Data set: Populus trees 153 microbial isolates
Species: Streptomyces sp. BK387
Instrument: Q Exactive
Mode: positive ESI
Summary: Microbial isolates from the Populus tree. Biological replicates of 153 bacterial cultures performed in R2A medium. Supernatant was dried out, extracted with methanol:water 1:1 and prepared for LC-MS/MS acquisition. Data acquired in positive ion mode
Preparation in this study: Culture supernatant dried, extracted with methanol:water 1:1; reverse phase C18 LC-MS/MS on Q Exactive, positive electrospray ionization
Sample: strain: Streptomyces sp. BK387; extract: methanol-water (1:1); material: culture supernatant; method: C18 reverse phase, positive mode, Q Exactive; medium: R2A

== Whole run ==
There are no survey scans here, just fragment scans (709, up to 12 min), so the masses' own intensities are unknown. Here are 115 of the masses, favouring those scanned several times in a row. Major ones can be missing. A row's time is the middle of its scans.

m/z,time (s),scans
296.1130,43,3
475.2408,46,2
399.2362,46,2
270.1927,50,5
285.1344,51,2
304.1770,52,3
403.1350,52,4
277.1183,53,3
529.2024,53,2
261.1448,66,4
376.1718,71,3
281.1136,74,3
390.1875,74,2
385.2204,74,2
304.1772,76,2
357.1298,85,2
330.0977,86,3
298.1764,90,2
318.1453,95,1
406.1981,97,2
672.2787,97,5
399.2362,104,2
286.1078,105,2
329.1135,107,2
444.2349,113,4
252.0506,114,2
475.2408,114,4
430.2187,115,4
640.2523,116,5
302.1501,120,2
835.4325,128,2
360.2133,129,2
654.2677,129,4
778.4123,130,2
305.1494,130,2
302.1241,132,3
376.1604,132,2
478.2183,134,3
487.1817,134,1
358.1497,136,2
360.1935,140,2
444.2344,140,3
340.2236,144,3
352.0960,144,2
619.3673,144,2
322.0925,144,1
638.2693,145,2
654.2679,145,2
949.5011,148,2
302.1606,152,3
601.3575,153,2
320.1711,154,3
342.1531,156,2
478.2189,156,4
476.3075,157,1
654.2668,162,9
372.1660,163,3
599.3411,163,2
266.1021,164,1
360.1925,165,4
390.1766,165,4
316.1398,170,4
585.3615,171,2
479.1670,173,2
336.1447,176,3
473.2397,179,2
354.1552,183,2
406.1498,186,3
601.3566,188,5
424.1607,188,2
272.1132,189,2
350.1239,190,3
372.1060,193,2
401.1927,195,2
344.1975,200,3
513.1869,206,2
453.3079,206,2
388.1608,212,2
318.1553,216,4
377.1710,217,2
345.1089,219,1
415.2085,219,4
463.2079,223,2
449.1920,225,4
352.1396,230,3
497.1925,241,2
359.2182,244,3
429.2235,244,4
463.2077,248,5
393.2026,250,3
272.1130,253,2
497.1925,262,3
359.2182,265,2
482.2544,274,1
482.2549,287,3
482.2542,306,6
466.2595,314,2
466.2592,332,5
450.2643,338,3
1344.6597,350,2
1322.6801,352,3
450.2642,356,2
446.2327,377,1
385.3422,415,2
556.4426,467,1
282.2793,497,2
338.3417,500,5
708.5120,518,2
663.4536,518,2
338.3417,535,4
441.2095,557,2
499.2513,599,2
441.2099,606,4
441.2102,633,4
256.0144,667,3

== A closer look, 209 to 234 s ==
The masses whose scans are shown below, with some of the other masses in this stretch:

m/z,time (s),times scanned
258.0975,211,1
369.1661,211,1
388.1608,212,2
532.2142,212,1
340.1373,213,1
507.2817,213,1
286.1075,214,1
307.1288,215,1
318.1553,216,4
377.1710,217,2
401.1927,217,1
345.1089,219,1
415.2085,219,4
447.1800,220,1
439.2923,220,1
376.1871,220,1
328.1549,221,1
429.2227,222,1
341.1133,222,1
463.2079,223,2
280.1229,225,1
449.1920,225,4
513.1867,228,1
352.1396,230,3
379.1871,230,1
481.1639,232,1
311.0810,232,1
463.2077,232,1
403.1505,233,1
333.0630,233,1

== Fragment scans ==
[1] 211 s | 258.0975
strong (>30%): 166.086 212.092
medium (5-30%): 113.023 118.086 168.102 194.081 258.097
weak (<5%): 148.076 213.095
Ion formula C11H16NO6+; adduct and structure open. Class: Carboxylic acids and derivatives.
Peak formulas, by exact mass:
113.023 C5H5O3+ loss of C6H11NO3
118.086 C5H12NO2+ loss of C6H4O4
166.086 C9H12NO2+ loss of C2H4O4
168.102 C9H14NO2+ loss of C2H2O4
194.081 C10H12NO3+ loss of CH2O2 + H2O
212.092 C10H14NO4+ loss of CH2O2
258.097 C11H16NO6+ (precursor)

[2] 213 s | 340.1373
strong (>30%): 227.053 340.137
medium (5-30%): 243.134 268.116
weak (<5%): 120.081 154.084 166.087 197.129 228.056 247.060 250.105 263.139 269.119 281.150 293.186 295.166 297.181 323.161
Likely formula C14H23NO7 ([M+Na]+, ion C14H23NNaO7+).
Peak formulas, by exact mass:
120.081 C8H10N+
154.084 C6H13NNaO2+ loss of C8H10O5
166.087 C9H12NO2+ loss of C5H11NaO5
227.053 C8H12NaO6+ loss of C6H11NO
250.105 C11H17NNaO4+ loss of C3H6O3
268.116 C11H19NNaO5+ loss of C3H4O2
340.137 C14H23NNaO7+ (precursor)

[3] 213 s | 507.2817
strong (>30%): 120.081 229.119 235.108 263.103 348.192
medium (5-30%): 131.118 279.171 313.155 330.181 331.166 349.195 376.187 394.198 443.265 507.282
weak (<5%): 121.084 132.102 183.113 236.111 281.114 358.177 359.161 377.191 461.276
Likely formula C25H38N4O7 ([M+H]+, ion C25H39N4O7+). Class: Polypeptides.
Peak formulas, by exact mass:
120.081 C8H10N+
131.118 C6H15N2O+
183.113 C9H15N2O2+
229.119 C10H17N2O4+
235.108 C12H15N2O3+
263.103 C13H15N2O4+
279.171 C15H23N2O3+
281.114 C13H17N2O5+
313.155 C18H21N2O3+ loss of C7H18N2O4
330.181 C18H24N3O3+ loss of C7H15NO4
331.166 C18H23N2O4+ loss of C7H16N2O3
348.192 C18H26N3O4+ loss of C7H13NO3
359.161 C19H23N2O5+ loss of C6H16N2O2
376.187 C19H26N3O5+ loss of C6H13NO2
394.198 C19H28N3O6+ loss of C6H11NO
443.265 C24H35N4O4+ loss of CH2O2 + H2O
507.282 C25H39N4O7+ (precursor)

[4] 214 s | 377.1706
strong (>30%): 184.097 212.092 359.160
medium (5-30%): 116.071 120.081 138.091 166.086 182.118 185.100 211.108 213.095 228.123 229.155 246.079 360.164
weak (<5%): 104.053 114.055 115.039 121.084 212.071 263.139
Likely formula C19H24N2O6 ([M+H]+, ion C19H25N2O6+). Class: Carboxylic acids and derivatives.
Peak formulas, by exact mass:
115.039 C5H7O3+
116.071 C5H10NO2+
120.081 C8H10N+
138.091 C8H12NO+
166.086 C9H12NO2+
182.118 C10H16NO2+ loss of C9H9NO4
184.097 C9H14NO3+ loss of C10H11NO3
211.108 C10H15N2O3+ loss of C9H10O3
212.071 C13H10NO2+ loss of C6H15NO4
212.092 C10H14NO4+ loss of C9H11NO2
228.123 C11H18NO4+ loss of C8H7NO2
229.155 C11H21N2O3+ loss of C8H4O3
263.139 C14H19N2O3+ loss of C5H6O3
359.160 C19H23N2O5+ loss of H2O
Ranked candidates for C19H24N2O6 [M+H]+:
O=C(O)CCCC(=O)N1CCCC1C(=O)NC(Cc1ccccc1)C(=O)O (in silico), p=0.16
none of these, p=0.84

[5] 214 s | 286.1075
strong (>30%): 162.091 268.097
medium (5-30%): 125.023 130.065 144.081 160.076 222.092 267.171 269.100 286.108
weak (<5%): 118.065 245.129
Likely formula C16H15NO4 ([M+H]+, ion C16H16NO4+).
Peak formulas, by exact mass:
125.023 C6H5O3+ loss of C10H11NO
130.065 C9H8N+ loss of C7H8O4
144.081 C10H10N+ loss of C6H6O4
160.076 C10H10NO+ loss of C6H6O3
162.091 C10H12NO+ loss of C6H4O3
222.092 C15H12NO+ loss of CH2O2 + H2O
268.097 C16H14NO3+ loss of H2O
286.108 C16H16NO4+ (precursor)

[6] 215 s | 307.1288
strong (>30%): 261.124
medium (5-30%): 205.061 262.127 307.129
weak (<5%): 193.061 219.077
Best ion formula, uncertain: C15H19N2O5+.
Peak formulas, by exact mass:
193.061 C9H9N2O3+ loss of C6H10O2
205.061 C10H9N2O3+ loss of C5H10O2
261.124 C14H17N2O3+ loss of CH2O2
307.129 C15H19N2O5+ (precursor)

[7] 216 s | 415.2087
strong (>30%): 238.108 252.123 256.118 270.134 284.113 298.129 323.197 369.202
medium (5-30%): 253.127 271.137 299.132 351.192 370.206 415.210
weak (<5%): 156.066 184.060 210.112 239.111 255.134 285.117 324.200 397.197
Likely formula C19H30N2O8 ([M+H]+, ion C19H31N2O8+).
Peak formulas, by exact mass:
184.060 C8H10NO4+
210.112 C11H16NO3+
238.108 C12H16NO4+ loss of C7H15NO4
252.123 C13H18NO4+ loss of C6H13NO4
256.118 C12H18NO5+ loss of C7H13NO3
270.134 C13H20NO5+ loss of C6H11NO3
284.113 C13H18NO6+ loss of C6H13NO2
298.129 C14H20NO6+ loss of C5H11NO2
323.197 C17H27N2O4+ loss of C2H4O4
351.192 C18H27N2O5+ loss of CH2O2 + H2O
369.202 C18H29N2O6+ loss of CH2O2
415.210 C19H31N2O8+ (precursor)

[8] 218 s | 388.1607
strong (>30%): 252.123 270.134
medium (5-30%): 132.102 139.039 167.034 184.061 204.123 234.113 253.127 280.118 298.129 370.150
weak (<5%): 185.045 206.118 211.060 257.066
Ion formula C17H26NO9+; adduct and structure open. Class: Carboxylic acids and derivatives.
Peak formulas, by exact mass:
132.102 C6H14NO2+
139.039 C7H7O3+
167.034 C8H7O4+
184.061 C8H10NO4+
204.123 C9H18NO4+ loss of C8H8O5
211.060 C10H11O5+ loss of C7H15NO4
234.113 C13H16NO3+ loss of C4H10O6
252.123 C13H18NO4+ loss of C4H8O5
257.066 C11H13O7+ loss of C6H13NO2
270.134 C13H20NO5+ loss of C4H6O4
280.118 C14H18NO5+ loss of C3H8O4
298.129 C14H20NO6+ loss of C3H6O3
370.150 C17H24NO8+ loss of H2O

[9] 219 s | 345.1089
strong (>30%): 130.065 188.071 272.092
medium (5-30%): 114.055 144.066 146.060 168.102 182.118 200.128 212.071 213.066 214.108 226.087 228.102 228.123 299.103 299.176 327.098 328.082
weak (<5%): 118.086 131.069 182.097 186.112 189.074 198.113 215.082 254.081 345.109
Likely formula C17H16N2O6 ([M+H]+, ion C17H17N2O6+).
Peak formulas, by exact mass:
114.055 C5H8NO2+
130.065 C9H8N+
144.066 C6H10NO3+
146.060 C9H8NO+ loss of C8H9NO5
188.071 C11H10NO2+ loss of C6H7NO4
212.071 C13H10NO2+ loss of C4H7NO4
213.066 C12H9N2O2+ loss of C5H8O4
215.082 C12H11N2O2+ loss of C5H6O4
226.087 C14H12NO2+ loss of C3H5NO4
228.102 C14H14NO2+ loss of C3H3NO4
272.092 C15H14NO4+ loss of C2H3NO2
299.103 C16H15N2O4+ loss of CH2O2
327.098 C17H15N2O5+ loss of H2O
328.082 C17H14NO6+ loss of NH3
345.109 C17H17N2O6+ (precursor)

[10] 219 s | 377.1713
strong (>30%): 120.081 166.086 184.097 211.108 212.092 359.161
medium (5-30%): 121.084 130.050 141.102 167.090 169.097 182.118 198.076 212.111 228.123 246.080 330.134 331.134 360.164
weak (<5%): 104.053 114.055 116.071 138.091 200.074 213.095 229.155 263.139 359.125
Likely formula C19H24N2O6 ([M+H]+, ion C19H25N2O6+). Class: Carboxylic acids and derivatives.
Peak formulas, by exact mass:
120.081 C8H10N+
130.050 C5H8NO3+
138.091 C8H12NO+
141.102 C7H13N2O+
166.086 C9H12NO2+
169.097 C8H13N2O2+
182.118 C10H16NO2+ loss of C9H9NO4
184.097 C9H14NO3+ loss of C10H11NO3
198.076 C9H12NO4+ loss of C10H13NO2
211.108 C10H15N2O3+ loss of C9H10O3
212.092 C10H14NO4+ loss of C9H11NO2
228.123 C11H18NO4+ loss of C8H7NO2
229.155 C11H21N2O3+ loss of C8H4O3
330.134 C18H20NO5+ loss of CH5NO
359.161 C19H23N2O5+ loss of H2O

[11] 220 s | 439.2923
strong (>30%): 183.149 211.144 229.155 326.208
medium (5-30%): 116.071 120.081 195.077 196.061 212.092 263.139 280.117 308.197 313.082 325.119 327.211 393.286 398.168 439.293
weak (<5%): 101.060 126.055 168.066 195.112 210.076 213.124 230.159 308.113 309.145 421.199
Likely formula C22H38N4O5 ([M+H]+, ion C22H39N4O5+). Class: Polypeptides.
Peak formulas, by exact mass:
116.071 C5H10NO2+
120.081 C8H10N+
183.149 C10H19N2O+
195.077 C9H11N2O3+
196.061 C9H10NO4+
210.076 C10H12NO4+
211.144 C11H19N2O2+
212.092 C10H14NO4+
229.155 C11H21N2O3+
263.139 C14H19N2O3+ loss of C8H20N2O2
280.117 C14H18NO5+ loss of C8H21N3
308.197 C16H26N3O3+ loss of C6H13NO2
309.145 C15H21N2O5+ loss of C7H18N2
326.208 C16H28N3O4+ loss of C6H11NO
393.286 C21H37N4O3+ loss of CH2O2
439.293 C22H39N4O5+ (precursor)
Ranked candidates for C22H38N4O5 [M+H]+:
CC(C)CC(N)C(=O)N1CCCC1C(=O)N1CCCC1C(=O)NC(CC(C)C)C(=O)O, p=0.09
CCC(C)C(N)C(=O)N1CCCC1C(=O)N1CCCC1C(=O)NC(CC(C)C)C(=O)O (in silico), p=0.07
CCC(C)C(NC(=O)C1CCCN1C(=O)C1CCCN1C(=O)C(N)CC(C)C)C(=O)O (in silico), p=0.04
CCC(C)C(N)C(=O)N1CCCC1C(=O)N1CCCC1C(=O)NC(C(=O)O)C(C)CC (in silico), p=0.04
none of these, p=0.76

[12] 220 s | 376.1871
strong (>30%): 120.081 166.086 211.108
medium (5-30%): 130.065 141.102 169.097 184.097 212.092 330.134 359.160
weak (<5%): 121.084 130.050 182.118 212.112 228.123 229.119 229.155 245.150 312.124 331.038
Ion formula C19H26N3O5+; adduct and structure open.
Peak formulas, by exact mass:
120.081 C8H10N+
130.065 C9H8N+
141.102 C7H13N2O+
166.086 C9H12NO2+
169.097 C8H13N2O2+
184.097 C9H14NO3+ loss of C10H12N2O2
211.108 C10H15N2O3+ loss of C9H11NO2
212.092 C10H14NO4+ loss of C9H12N2O
229.155 C11H21N2O3+ loss of C8H5NO2
245.150 C11H21N2O4+ loss of C8H5NO
330.134 C18H20NO5+ loss of CH6N2
359.160 C19H23N2O5+ loss of NH3

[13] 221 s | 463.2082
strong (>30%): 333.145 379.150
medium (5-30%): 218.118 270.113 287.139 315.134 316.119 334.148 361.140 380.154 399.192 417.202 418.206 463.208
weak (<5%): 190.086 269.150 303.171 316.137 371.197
Likely formula C23H30N2O8 ([M+H]+, ion C23H31N2O8+). Class: Carboxylic acids and derivatives.
Peak formulas, by exact mass:
190.086 C11H12NO2+
218.118 C13H16NO2+
269.150 C13H21N2O4+ loss of C10H10O4
270.113 C16H16NO3+ loss of C7H15NO5
287.139 C16H19N2O3+ loss of C7H12O5
303.171 C17H23N2O3+ loss of C6H8O5
315.134 C17H19N2O4+ loss of C6H12O4
316.119 C17H18NO5+ loss of C6H13NO3
333.145 C17H21N2O5+ loss of C6H10O3
361.140 C18H21N2O6+ loss of C5H10O2
379.150 C18H23N2O7+ loss of C5H8O
399.192 C22H27N2O5+ loss of CH2O2 + H2O
417.202 C22H29N2O6+ loss of CH2O2
463.208 C23H31N2O8+ (precursor)

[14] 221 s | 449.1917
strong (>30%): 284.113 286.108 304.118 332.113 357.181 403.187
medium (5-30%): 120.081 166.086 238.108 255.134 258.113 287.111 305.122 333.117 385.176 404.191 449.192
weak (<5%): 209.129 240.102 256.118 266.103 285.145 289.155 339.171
Likely formula C22H28N2O8 ([M+H]+, ion C22H29N2O8+). Class: Carboxylic acids and derivatives.
Peak formulas, by exact mass:
120.081 C8H10N+
166.086 C9H12NO2+
238.108 C12H16NO4+
255.134 C12H19N2O4+ loss of C10H10O4
256.118 C12H18NO5+ loss of C10H11NO3
258.113 C15H16NO3+ loss of C7H13NO5
284.113 C13H18NO6+ loss of C9H11NO2
286.108 C16H16NO4+ loss of C6H13NO4
289.155 C16H21N2O3+ loss of C6H8O5
304.118 C16H18NO5+ loss of C6H11NO3
332.113 C17H18NO6+ loss of C5H11NO2
357.181 C20H25N2O4+ loss of C2H4O4
385.176 C21H25N2O5+ loss of CH2O2 + H2O
403.187 C21H27N2O6+ loss of CH2O2
449.192 C22H29N2O8+ (precursor)

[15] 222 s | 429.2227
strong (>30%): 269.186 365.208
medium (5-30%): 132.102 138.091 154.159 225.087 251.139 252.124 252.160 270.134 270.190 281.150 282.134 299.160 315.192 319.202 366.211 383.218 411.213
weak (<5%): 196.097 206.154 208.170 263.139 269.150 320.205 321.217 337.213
Likely formula C20H32N2O8 ([M+H]+, ion C20H33N2O8+).
Peak formulas, by exact mass:
132.102 C6H14NO2+
138.091 C8H12NO+
154.159 C10H20N+
196.097 C10H14NO3+
206.154 C13H20NO+
225.087 C10H13N2O4+
251.139 C13H19N2O3+ loss of C7H14O5
252.124 C13H18NO4+ loss of C7H15NO4
252.160 C14H22NO3+ loss of C6H11NO5
269.150 C13H21N2O4+ loss of C7H12O4
269.186 C14H25N2O3+ loss of C6H8O5
270.134 C13H20NO5+ loss of C7H13NO3
281.150 C14H21N2O4+ loss of C6H12O4
282.134 C14H20NO5+ loss of C6H13NO3
299.160 C14H23N2O5+ loss of C6H10O3
315.192 C15H27N2O5+ loss of C5H6O3
319.202 C18H27N2O3+ loss of C2H6O5
337.213 C18H29N2O4+ loss of C2H4O4
365.208 C19H29N2O5+ loss of CH2O2 + H2O
383.218 C19H31N2O6+ loss of CH2O2
411.213 C20H31N2O7+ loss of H2O

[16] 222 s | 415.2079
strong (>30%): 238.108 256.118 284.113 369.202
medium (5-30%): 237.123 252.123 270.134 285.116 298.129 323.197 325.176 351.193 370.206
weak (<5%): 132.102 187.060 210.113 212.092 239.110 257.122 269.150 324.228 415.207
Likely formula C19H30N2O8 ([M+H]+, ion C19H31N2O8+).
Peak formulas, by exact mass:
132.102 C6H14NO2+
187.060 C8H11O5+
237.123 C12H17N2O3+ loss of C7H14O5
238.108 C12H16NO4+ loss of C7H15NO4
252.123 C13H18NO4+ loss of C6H13NO4
256.118 C12H18NO5+ loss of C7H13NO3
270.134 C13H20NO5+ loss of C6H11NO3
284.113 C13H18NO6+ loss of C6H13NO2
298.129 C14H20NO6+ loss of C5H11NO2
323.197 C17H27N2O4+ loss of C2H4O4
325.176 C16H25N2O5+ loss of C3H6O3
351.193 C18H27N2O5+ loss of CH2O2 + H2O
369.202 C18H29N2O6+ loss of CH2O2
415.207 C19H31N2O8+ (precursor)

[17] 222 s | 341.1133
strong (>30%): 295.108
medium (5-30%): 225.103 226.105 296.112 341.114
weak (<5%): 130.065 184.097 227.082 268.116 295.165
Likely formula C18H16N2O5 ([M+H]+, ion C18H17N2O5+).
Peak formulas, by exact mass:
130.065 C9H8N+
225.103 C14H13N2O+ loss of C4H4O4
227.082 C13H11N2O2+ loss of C5H6O3
295.108 C17H15N2O3+ loss of CH2O2
341.114 C18H17N2O5+ (precursor)

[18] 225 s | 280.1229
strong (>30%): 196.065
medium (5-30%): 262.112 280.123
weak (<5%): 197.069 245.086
Likely formula C12H17N5OS ([M+H]+, ion C12H18N5OS+).
Peak formulas, by exact mass:
196.065 C7H10N5S+ loss of C5H8O
262.112 C12H16N5S+ loss of H2O
280.123 C12H18N5OS+ (precursor)
Ranked candidates for C12H17N5OS [M+H]+:
CSc1nc(NCC=C(C)CO)c2c(ncn2C)n1, p=0.19
CSc1nc(NCC=C(C)CO)c2ncn(C)c2n1 (in silico), p=0.06
CSc1nc(N(C)CC=C(C)CO)c2[nH]cnc2n1 (in silico), p=0.04
none of these, p=0.71

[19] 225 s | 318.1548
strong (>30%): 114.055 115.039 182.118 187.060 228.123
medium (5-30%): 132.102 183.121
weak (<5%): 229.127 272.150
This mass peaks at the same time as that of scan 2, and together they fit one molecule, C14H23NO7, as [M+Na]+ there and [M+H]+ here. That would make the ion C14H24NO7+.
Peak formulas, by exact mass:
114.055 C5H8NO2+
115.039 C5H7O3+
132.102 C6H14NO2+ loss of C8H10O5
182.118 C10H16NO2+ loss of C4H8O5
187.060 C8H11O5+ loss of C6H13NO2
228.123 C11H18NO4+ loss of C3H6O3
272.150 C13H22NO5+ loss of CH2O2

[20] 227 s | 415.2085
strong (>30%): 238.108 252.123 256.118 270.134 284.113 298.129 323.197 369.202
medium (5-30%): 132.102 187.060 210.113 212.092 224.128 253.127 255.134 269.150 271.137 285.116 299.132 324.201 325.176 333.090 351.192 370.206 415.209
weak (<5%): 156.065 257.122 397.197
Likely formula C19H30N2O8 ([M+H]+, ion C19H31N2O8+).
Peak formulas, by exact mass:
132.102 C6H14NO2+
156.065 C7H10NO3+
187.060 C8H11O5+
210.113 C11H16NO3+
212.092 C10H14NO4+
224.128 C12H18NO3+ loss of C7H13NO5
238.108 C12H16NO4+ loss of C7H15NO4
252.123 C13H18NO4+ loss of C6H13NO4
255.134 C12H19N2O4+ loss of C7H12O4
256.118 C12H18NO5+ loss of C7H13NO3
269.150 C13H21N2O4+ loss of C6H10O4
270.134 C13H20NO5+ loss of C6H11NO3
284.113 C13H18NO6+ loss of C6H13NO2
298.129 C14H20NO6+ loss of C5H11NO2
323.197 C17H27N2O4+ loss of C2H4O4
325.176 C16H25N2O5+ loss of C3H6O3
351.192 C18H27N2O5+ loss of CH2O2 + H2O
369.202 C18H29N2O6+ loss of CH2O2
415.209 C19H31N2O8+ (precursor)

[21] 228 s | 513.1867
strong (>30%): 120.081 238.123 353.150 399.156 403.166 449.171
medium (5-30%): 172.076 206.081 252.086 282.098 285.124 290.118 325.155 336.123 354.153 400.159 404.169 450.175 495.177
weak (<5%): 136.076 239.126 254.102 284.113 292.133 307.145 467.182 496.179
Likely formula C26H28N2O9 ([M+H]+, ion C26H29N2O9+). Class: Carboxylic acids and derivatives.
Peak formulas, by exact mass:
120.081 C8H10N+
172.076 C11H10NO+
206.081 C11H12NO3+
238.123 C16H16NO+
252.086 C12H14NO5+
282.098 C13H16NO6+
285.124 C16H17N2O3+
290.118 C19H16NO2+
292.133 C19H18NO2+
325.155 C19H21N2O3+ loss of C7H8O6
336.123 C20H18NO4+ loss of C6H11NO5
353.150 C20H21N2O4+ loss of C6H8O5
399.156 C21H23N2O6+ loss of C5H6O3
403.166 C24H23N2O4+ loss of C2H6O5
449.171 C25H25N2O6+ loss of CH2O2 + H2O
467.182 C25H27N2O7+ loss of CH2O2
495.177 C26H27N2O8+ loss of H2O

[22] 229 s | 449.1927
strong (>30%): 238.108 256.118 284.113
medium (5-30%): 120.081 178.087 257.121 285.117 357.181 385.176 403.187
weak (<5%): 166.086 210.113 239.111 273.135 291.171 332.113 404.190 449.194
Likely formula C22H28N2O8 ([M+H]+, ion C22H29N2O8+).
Peak formulas, by exact mass:
120.081 C8H10N+
166.086 C9H12NO2+
178.087 C10H12NO2+
238.108 C12H16NO4+
256.118 C12H18NO5+ loss of C10H11NO3
284.113 C13H18NO6+ loss of C9H11NO2
357.181 C20H25N2O4+ loss of C2H4O4
385.176 C21H25N2O5+ loss of CH2O2 + H2O
403.187 C21H27N2O6+ loss of CH2O2
449.194 C22H29N2O8+ (precursor)

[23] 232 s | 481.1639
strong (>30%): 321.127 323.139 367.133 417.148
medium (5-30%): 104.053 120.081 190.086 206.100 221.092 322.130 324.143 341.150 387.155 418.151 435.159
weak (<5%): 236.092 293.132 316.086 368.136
Likely formula C22H28N2O8S ([M+H]+, ion C22H29N2O8S+).
Peak formulas, by exact mass:
104.053 C4H10NS+
120.081 C8H10N+
190.086 C11H12NO2+
206.100 C12H16NS+
221.092 C11H13N2O3+
293.132 C15H21N2O2S+ loss of C7H8O6
316.086 C13H18NO6S+ loss of C9H11NO2
321.127 C16H21N2O3S+ loss of C6H8O5
323.139 C19H19N2O3+
341.150 C19H21N2O4+ loss of C3H8O4S
367.133 C17H23N2O5S+ loss of C5H6O3
387.155 C20H23N2O6+ loss of C2H6O2S
417.148 C21H25N2O5S+ loss of CH2O2 + H2O
435.159 C21H27N2O6S+ loss of CH2O2

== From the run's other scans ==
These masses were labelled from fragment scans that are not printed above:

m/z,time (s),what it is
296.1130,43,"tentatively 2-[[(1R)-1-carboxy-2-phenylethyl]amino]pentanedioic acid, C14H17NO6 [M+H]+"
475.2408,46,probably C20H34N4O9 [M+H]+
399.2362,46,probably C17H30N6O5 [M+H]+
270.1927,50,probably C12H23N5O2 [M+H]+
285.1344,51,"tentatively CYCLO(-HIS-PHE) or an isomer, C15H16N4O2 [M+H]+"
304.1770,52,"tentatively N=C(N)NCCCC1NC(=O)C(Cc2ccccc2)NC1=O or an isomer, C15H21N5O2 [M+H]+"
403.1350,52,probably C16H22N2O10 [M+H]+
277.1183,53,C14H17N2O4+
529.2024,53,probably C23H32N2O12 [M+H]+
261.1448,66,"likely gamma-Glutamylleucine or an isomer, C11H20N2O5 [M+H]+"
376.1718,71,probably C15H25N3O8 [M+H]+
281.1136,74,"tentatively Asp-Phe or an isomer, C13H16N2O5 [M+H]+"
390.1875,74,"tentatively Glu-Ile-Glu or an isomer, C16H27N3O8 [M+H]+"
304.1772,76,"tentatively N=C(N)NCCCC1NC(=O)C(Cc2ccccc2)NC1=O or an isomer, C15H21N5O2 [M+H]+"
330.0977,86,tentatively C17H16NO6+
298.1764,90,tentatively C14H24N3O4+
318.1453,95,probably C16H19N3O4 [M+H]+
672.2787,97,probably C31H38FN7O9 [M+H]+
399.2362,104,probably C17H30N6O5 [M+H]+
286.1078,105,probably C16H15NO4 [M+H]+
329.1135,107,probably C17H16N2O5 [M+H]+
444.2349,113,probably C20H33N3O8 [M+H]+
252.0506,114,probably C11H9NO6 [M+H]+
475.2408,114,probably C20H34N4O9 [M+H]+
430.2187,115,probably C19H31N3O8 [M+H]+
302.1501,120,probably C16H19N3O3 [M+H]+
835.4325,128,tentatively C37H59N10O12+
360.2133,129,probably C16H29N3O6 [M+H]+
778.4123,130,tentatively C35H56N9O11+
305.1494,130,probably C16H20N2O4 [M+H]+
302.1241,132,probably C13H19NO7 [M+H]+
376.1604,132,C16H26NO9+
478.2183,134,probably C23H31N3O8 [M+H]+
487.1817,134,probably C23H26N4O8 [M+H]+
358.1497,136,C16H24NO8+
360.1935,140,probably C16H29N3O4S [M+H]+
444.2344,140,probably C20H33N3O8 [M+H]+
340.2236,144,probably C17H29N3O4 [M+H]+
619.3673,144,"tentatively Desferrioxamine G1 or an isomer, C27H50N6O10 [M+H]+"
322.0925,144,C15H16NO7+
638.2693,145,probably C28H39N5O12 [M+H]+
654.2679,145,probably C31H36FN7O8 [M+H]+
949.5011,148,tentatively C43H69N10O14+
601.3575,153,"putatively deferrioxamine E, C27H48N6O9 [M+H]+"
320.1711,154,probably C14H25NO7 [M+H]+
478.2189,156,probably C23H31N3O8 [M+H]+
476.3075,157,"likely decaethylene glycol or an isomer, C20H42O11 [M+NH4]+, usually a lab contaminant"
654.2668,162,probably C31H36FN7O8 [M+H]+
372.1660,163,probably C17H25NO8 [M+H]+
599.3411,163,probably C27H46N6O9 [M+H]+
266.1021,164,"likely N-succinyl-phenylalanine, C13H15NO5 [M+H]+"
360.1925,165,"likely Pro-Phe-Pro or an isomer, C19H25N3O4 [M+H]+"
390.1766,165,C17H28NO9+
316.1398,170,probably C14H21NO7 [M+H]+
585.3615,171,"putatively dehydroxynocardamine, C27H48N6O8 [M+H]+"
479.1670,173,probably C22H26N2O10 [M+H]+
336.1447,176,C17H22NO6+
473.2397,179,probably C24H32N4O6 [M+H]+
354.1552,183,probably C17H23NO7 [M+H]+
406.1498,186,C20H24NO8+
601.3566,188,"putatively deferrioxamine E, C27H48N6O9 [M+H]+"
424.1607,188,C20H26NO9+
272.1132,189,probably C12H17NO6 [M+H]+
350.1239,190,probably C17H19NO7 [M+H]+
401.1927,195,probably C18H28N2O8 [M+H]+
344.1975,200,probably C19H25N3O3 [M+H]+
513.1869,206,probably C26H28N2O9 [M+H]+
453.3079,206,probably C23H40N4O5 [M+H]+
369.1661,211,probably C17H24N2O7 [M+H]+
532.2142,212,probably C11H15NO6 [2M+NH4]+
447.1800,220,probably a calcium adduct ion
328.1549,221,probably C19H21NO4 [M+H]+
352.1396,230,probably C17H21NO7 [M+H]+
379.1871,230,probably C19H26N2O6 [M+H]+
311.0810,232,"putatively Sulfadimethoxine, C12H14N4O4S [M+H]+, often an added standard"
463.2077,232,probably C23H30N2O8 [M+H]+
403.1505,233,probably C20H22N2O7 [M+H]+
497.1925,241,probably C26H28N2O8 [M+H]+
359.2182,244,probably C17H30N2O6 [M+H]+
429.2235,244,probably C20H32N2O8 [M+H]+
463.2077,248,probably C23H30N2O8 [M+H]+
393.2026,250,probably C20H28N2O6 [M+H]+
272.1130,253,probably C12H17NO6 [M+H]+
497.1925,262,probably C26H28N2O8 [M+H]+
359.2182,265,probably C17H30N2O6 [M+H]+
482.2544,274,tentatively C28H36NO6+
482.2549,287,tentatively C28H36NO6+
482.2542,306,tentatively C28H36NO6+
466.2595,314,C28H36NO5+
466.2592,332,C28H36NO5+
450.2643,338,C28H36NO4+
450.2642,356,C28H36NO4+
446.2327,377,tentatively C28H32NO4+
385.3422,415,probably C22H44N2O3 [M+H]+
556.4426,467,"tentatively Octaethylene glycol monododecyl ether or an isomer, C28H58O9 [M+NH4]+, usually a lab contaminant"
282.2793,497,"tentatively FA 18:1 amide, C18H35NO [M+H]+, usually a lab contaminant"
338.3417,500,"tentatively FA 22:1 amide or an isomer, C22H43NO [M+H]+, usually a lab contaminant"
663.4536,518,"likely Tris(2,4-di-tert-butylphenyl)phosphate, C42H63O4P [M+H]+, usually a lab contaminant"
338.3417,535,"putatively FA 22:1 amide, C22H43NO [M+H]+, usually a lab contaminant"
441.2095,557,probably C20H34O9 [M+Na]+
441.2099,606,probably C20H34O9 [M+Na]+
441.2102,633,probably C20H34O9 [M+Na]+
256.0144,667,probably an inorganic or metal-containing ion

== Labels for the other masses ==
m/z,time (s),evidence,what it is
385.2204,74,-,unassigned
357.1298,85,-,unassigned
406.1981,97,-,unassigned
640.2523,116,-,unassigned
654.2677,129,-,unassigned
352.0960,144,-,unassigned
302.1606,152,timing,probably [M+H-H2O]+ of the molecule that gives 320.1711 (C14H25NO7)
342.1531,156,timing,probably [M+Na]+ of the molecule that gives 320.1711 (C14H25NO7)
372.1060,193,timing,probably [M+Na]+ of the molecule that gives 350.1239 (C17H19NO7)
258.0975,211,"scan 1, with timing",probably [M+H]+ of the molecule that gives 532.2142 (C11H15NO6)
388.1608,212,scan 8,C17H26NO9+
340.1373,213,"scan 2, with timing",probably [M+Na]+ of the molecule that gives 318.1553 (C14H23NO7)
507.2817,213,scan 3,probably C25H38N4O7 [M+H]+
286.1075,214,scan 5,probably C16H15NO4 [M+H]+
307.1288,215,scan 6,tentatively C15H19N2O5+
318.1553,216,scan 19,probably C14H23NO7 [M+H]+
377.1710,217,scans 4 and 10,probably C19H24N2O6 [M+H]+
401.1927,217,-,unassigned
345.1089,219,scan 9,probably C17H16N2O6 [M+H]+
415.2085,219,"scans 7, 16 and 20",probably C19H30N2O8 [M+H]+
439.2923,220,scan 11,probably C22H38N4O5 [M+H]+
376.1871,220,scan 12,C19H26N3O5+
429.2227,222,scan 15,probably C20H32N2O8 [M+H]+
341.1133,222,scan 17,probably C18H16N2O5 [M+H]+
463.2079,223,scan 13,probably C23H30N2O8 [M+H]+
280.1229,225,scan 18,probably C12H17N5OS [M+H]+
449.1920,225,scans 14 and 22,probably C22H28N2O8 [M+H]+
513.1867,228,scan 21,probably C26H28N2O9 [M+H]+
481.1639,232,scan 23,probably C22H28N2O8S [M+H]+
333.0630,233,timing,"probably [M+Na]+ of the molecule that gives 311.0810 (putatively Sulfadimethoxine), often an added standard"
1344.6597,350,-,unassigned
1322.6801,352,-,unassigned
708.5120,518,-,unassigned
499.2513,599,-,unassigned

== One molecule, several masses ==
- At 154 s, 3 masses probably come from one molecule, C14H25NO7: 320.1711 [M+H]+, 342.1531 [M+Na]+ and 302.1606 [M+H-H2O]+.
- At 190 s, 2 masses probably come from one molecule, C17H19NO7: 350.1239 [M+H]+ and 372.1060 [M+Na]+.
- At 212 s, 2 masses probably come from one molecule, C11H15NO6: 532.2142 [2M+NH4]+ and 258.0975 [M+H]+.
- At 216 s, 2 masses probably come from one molecule, C14H23NO7: 318.1553 [M+H]+ and 340.1373 [M+Na]+.
- At 232 s, 2 masses probably come from one molecule, putatively Sulfadimethoxine (C12H14N4O4S), often an added standard: 311.0810 [M+H]+ and 333.0630 [M+Na]+.